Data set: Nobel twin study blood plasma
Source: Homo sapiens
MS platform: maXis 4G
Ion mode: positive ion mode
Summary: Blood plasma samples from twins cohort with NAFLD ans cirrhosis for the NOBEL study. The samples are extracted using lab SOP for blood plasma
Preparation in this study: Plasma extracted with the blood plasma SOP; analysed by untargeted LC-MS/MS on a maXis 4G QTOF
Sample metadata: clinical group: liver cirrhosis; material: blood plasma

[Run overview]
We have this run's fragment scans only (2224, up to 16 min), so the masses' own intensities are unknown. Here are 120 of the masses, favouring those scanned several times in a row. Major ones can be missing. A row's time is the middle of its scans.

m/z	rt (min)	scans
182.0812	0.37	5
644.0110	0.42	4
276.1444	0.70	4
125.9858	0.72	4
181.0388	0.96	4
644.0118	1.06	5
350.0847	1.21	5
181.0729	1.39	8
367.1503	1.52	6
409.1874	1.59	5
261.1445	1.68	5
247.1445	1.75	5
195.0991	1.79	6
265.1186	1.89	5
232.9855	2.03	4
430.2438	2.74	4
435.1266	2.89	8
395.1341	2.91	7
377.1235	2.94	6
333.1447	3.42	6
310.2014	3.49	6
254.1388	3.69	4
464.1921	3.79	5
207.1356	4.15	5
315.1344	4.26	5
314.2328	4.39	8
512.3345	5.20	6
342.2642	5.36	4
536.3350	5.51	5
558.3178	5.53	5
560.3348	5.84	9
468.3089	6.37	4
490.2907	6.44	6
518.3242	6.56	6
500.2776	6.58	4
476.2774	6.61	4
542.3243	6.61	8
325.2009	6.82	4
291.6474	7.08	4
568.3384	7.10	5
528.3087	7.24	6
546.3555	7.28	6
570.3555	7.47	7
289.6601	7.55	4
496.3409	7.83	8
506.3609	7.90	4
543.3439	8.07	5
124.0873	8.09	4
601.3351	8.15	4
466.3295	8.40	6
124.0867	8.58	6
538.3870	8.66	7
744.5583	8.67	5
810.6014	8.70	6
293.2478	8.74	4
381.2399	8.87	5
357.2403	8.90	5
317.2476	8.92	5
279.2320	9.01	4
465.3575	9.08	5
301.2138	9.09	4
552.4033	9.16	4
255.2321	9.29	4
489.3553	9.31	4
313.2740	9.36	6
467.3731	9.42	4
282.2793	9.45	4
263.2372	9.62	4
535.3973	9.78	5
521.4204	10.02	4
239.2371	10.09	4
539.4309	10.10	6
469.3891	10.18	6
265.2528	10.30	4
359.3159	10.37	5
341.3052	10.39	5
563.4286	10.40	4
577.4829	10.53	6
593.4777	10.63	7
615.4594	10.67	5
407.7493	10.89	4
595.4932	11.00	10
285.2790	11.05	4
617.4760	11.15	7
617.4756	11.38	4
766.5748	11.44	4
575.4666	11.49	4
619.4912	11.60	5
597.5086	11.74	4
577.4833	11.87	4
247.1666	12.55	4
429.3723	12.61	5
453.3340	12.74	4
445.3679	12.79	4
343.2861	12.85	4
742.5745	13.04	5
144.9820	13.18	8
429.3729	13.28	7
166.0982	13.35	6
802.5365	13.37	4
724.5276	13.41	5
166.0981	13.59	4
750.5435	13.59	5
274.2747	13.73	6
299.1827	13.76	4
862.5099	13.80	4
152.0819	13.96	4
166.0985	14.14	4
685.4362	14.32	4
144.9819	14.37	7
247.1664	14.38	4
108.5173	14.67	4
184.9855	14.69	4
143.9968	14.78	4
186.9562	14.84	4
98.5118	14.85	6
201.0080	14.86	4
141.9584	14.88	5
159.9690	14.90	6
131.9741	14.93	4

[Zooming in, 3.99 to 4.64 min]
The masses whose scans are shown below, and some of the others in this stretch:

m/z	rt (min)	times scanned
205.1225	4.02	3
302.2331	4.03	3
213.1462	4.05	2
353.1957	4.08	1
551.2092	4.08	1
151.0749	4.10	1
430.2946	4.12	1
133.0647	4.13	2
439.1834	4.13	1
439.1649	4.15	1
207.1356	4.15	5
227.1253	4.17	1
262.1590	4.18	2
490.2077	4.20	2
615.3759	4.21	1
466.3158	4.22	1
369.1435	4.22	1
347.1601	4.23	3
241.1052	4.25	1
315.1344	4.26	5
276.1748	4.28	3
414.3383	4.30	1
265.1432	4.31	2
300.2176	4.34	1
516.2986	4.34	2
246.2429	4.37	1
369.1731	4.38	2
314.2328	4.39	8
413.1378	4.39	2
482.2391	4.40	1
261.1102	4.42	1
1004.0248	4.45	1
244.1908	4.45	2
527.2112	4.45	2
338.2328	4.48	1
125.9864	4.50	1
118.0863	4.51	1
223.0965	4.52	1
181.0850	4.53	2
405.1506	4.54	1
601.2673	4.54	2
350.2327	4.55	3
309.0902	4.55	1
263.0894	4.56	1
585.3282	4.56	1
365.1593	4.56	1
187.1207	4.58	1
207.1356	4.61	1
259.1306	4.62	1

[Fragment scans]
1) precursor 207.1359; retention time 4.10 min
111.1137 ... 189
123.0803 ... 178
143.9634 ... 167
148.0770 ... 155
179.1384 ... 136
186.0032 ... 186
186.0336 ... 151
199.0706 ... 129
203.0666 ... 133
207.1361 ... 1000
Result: Ion formula probably C11H20NaO2+. This ion alone may not settle the call.

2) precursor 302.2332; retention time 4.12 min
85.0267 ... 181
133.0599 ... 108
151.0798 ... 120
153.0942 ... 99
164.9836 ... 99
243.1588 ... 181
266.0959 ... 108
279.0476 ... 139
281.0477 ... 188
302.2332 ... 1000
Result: Ion formula probably C16H32NO4+. A better scan would help confirm this.

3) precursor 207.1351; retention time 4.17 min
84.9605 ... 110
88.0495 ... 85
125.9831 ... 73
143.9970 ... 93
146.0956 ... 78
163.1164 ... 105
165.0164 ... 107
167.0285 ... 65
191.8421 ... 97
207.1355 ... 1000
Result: Ion formula probably C11H20NaO2+. This ion alone may not settle the call.

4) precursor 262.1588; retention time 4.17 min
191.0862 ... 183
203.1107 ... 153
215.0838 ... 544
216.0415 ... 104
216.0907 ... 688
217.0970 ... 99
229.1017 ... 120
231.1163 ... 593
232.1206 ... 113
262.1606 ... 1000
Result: Neutral losses: CH5N to 231.1163.

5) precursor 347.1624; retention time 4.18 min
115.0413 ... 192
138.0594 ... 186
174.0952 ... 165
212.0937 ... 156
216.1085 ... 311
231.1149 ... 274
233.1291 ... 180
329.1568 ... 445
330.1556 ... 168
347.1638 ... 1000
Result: No annotation.

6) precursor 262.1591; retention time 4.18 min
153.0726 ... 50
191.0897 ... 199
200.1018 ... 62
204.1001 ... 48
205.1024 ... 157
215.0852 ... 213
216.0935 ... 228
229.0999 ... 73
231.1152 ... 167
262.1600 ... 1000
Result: Ion formula C19H20N+; adduct and structure open.

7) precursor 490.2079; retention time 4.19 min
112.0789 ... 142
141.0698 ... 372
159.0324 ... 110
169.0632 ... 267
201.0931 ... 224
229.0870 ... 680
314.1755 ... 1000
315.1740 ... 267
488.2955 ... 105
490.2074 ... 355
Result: Ion formula probably C25H32NO9+. A better scan would help confirm this.
Peaks: m/z 490.2074 precursor | m/z 315.1740 C23H23O+ | m/z 314.1755 C19H24NO3+ | m/z 141.0698 C11H9+

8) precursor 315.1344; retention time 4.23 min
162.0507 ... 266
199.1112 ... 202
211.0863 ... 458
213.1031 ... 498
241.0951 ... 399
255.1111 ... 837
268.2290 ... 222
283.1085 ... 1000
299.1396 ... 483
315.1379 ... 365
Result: C17H19N2O4+; most likely C17H18N2O4 as [M+H]+. No structure assigned.

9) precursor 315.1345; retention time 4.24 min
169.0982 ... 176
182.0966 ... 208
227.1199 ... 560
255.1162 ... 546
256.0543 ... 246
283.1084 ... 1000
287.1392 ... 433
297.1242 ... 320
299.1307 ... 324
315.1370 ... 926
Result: Neutral losses: H2O to 297.1242, CO to 287.1392, CH4O to 283.1084.

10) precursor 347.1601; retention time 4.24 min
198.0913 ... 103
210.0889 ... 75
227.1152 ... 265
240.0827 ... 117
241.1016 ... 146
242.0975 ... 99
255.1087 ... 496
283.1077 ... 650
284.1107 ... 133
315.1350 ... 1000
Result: C18H23N2O5+; most likely C18H22N2O5 as [M+H]+. No structure assigned.

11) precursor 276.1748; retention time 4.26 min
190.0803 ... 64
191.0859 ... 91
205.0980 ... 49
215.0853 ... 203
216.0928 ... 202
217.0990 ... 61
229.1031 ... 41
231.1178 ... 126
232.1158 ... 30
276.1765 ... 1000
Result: Neutral losses: C2H7N to 231.1178.

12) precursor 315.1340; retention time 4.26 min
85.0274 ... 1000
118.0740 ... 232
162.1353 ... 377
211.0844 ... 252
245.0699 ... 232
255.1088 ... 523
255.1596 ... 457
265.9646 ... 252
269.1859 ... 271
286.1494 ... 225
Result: C17H19N2O4+; most likely C17H18N2O4 as [M+H]+. No structure assigned.

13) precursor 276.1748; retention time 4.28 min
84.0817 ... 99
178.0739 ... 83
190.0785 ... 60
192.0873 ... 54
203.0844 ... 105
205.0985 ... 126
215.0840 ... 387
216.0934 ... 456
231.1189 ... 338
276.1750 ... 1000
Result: Ion formula C20H22N+; adduct and structure open. A better scan would help confirm this.

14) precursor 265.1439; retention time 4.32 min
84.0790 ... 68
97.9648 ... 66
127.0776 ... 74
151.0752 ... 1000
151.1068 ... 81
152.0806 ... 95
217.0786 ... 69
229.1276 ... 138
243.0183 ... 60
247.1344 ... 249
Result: Tentatively Gamma-CEHC, Cc1c(O)cc2c(c1C)OC(C)(CCC(=O)O)CC2 or a related isomer (C15H20O4, [M+H]+).
Candidates for C15H20O4 [M+H]+, with the chance of each: 0.45 Gamma-CEHC, Cc1c(O)cc2c(c1C)OC(C)(CCC(=O)O)CC2 | 0.24 Cc1cc(O)c(C)c2c1OC(C)(CCC(=O)O)CC2 | 0.03 Cc1cc2c(c(C)c1O)CCC(C)(CCC(=O)O)O2 | 0.28 none of these
Peaks: m/z 151.0752 C9H11O2+

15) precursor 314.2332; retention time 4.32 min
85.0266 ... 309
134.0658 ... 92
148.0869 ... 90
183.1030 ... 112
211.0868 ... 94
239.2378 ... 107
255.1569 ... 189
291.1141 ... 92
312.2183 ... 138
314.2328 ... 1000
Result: Ion formula C17H32NO4+; adduct and structure open. A better scan would help confirm this.

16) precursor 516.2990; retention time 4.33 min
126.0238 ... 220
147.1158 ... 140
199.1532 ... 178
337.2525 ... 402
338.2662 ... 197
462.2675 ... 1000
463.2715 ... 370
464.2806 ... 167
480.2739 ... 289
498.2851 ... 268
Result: C26H46NO7S+; most likely C26H45NO7S as [M+H]+. No structure assigned.
Candidates for C26H45NO7S [M+H]+, with the chance of each: 0.07 taurohyocholic acid, CC(CCC(=O)NCCS(=O)(=O)O)C1CCC2C3C(O)C(O)C4CC(O)CCC4(C)C3CCC12C | 0.06 CC(CCC(=O)NCCS(=O)(=O)O)C1CCC2C3(O)CCC4CC(O)CCC4(C)C3CC(O)C12C | 0.87 none of these
Peaks: m/z 462.2675 C26H40NO4S+ (loss of 3 H2O) | m/z 337.2525 C24H33O+ | m/z 147.1158 C11H15+

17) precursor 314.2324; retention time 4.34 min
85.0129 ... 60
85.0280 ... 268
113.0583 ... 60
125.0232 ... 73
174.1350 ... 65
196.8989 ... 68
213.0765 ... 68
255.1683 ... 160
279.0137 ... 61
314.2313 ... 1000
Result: Ion formula probably C17H32NO4+.

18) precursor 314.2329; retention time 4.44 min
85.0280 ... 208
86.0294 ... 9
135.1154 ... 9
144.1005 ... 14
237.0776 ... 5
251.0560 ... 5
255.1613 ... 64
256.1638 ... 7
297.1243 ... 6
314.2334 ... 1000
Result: Ion formula C17H32NO4+; adduct and structure open. A better scan would help confirm this.
Peaks: m/z 314.2334 precursor | m/z 85.0280 C4H5O2+

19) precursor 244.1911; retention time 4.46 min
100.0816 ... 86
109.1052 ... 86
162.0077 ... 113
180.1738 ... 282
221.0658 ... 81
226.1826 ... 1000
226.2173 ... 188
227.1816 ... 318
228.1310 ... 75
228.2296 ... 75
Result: C13H26NO3+; most likely C13H25NO3 as [M+H]+. No structure assigned.

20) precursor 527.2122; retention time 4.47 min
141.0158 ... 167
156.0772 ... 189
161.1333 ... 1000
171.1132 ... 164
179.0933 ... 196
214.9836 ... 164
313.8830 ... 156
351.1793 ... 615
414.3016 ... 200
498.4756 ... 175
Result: Neutral losses: C6H8O6 to 351.1793. Low-mass fragments fit 171.1132 C8H15N2O2+.

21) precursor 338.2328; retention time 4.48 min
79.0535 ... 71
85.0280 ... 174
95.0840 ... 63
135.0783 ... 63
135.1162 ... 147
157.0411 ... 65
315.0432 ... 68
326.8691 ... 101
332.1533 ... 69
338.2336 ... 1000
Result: Ion formula probably C19H32NO4+.

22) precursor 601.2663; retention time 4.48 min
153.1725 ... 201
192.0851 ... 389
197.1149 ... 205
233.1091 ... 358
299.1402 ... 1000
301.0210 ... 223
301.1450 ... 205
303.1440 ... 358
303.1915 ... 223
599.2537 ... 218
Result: Ion formula probably C33H37N4O7+. A better scan would help confirm this.

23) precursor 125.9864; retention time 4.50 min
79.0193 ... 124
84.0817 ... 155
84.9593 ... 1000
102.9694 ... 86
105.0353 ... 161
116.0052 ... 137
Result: Probably not a sample metabolite as such: calcium adduct ion, CaC3H4NO2+.

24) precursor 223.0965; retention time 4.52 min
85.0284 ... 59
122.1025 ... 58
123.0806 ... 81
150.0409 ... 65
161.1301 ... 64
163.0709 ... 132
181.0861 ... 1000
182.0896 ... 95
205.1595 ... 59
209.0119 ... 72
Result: Ion formula C12H15O4+; adduct and structure open.
Peaks: m/z 181.0861 C10H13O3+ (loss of C2H2O) | m/z 123.0806 C8H11O+ | m/z 85.0284 C4H5O2+

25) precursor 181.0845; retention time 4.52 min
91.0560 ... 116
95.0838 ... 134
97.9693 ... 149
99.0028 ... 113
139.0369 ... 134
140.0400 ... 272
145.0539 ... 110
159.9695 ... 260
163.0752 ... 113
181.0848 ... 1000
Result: Neutral losses: C3H6 to 139.0369, C3H2O3 to 95.0838.

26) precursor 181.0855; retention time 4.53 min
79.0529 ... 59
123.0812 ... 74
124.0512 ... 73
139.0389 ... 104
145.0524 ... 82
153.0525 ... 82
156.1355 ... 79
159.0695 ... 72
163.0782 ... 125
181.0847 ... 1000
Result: Ion formula probably C10H13O3+.

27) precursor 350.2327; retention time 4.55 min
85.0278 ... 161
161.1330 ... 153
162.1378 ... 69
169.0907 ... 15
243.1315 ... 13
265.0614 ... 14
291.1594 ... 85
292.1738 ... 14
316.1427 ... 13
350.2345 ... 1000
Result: Neutral losses: C3H9N to 291.1594. Low-mass fragments fit 85.0278 C4H5O2+.

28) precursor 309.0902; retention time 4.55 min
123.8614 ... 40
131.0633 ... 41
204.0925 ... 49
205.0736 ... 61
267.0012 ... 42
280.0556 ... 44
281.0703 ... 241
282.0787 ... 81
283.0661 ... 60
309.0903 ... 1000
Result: [M+H]+ of C17H13ClN4; best candidate, uncertain: alprazolam, Cc1nnc2n1-c1ccc(Cl)cc1C(c1ccccc1)=NC2.

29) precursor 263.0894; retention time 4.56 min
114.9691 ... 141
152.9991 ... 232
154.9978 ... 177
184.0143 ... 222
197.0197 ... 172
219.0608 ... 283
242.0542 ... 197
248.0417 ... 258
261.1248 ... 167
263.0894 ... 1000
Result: Ion formula probably C12H16NaO5+. This ion alone may not settle the call.

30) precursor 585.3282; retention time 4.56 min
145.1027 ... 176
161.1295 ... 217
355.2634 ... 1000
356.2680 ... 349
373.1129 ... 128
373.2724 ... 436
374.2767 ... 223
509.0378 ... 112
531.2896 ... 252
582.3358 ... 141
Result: Ion formula C30H49O11+; adduct and structure open.

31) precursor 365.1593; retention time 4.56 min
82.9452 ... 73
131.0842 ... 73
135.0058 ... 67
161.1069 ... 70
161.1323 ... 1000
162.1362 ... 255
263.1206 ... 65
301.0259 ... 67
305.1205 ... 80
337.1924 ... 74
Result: Low-mass fragments fit 161.1323 C12H17+, 161.1069 C10H13N2+.

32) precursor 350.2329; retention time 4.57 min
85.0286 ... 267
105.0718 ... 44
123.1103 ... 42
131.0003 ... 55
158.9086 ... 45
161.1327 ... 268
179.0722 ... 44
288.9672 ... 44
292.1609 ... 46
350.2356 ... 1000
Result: Low-mass fragments fit 161.1327 C12H17+, 85.0286 C4H5O2+. Candidate ion formulas, none certain: C20H32NO4+, score 0.25.

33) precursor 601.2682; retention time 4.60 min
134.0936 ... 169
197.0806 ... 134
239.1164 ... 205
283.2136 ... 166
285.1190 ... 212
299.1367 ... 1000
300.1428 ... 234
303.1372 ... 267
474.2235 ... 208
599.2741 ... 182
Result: Ion formula probably C33H37N4O7+. A better scan would help confirm this.

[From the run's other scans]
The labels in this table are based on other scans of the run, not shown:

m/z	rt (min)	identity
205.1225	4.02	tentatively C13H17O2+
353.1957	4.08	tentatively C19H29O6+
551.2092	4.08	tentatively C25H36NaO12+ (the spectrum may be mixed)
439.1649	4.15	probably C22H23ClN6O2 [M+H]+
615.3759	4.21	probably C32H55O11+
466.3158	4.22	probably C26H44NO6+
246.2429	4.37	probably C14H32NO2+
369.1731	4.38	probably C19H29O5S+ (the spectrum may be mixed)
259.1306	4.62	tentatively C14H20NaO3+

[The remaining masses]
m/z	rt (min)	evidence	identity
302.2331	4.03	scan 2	tentatively C16H32NO4+
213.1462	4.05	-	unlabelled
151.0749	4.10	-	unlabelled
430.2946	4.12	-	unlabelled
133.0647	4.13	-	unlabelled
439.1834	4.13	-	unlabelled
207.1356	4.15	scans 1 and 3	tentatively C11H20NaO2+
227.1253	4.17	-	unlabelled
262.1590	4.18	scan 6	probably C19H20N+
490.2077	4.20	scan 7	tentatively C25H32NO9+
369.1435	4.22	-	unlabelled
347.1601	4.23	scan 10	probably C18H22N2O5 [M+H]+
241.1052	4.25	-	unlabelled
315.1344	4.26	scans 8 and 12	probably C17H18N2O4 [M+H]+
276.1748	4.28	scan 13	probably C20H22N+
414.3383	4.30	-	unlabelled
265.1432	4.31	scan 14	tentatively Gamma-CEHC or an isomer, C15H20O4 [M+H]+
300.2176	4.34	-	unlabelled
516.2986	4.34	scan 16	probably C26H45NO7S [M+H]+
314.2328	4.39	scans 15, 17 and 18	probably C17H32NO4+
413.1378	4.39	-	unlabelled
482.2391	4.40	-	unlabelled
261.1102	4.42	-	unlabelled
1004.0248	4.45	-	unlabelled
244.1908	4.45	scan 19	probably C13H25NO3 [M+H]+
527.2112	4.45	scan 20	unlabelled
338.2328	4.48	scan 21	tentatively C19H32NO4+
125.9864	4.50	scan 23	probably a calcium adduct ion
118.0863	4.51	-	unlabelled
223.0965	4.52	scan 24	C12H15O4+
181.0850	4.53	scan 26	tentatively C10H13O3+
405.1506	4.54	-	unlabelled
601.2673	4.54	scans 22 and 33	tentatively C33H37N4O7+
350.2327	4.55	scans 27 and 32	unlabelled
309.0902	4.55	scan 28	tentatively alprazolam, C17H13ClN4 [M+H]+
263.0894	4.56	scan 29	tentatively C12H16NaO5+
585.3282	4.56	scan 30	probably C30H49O11+
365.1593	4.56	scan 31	unlabelled
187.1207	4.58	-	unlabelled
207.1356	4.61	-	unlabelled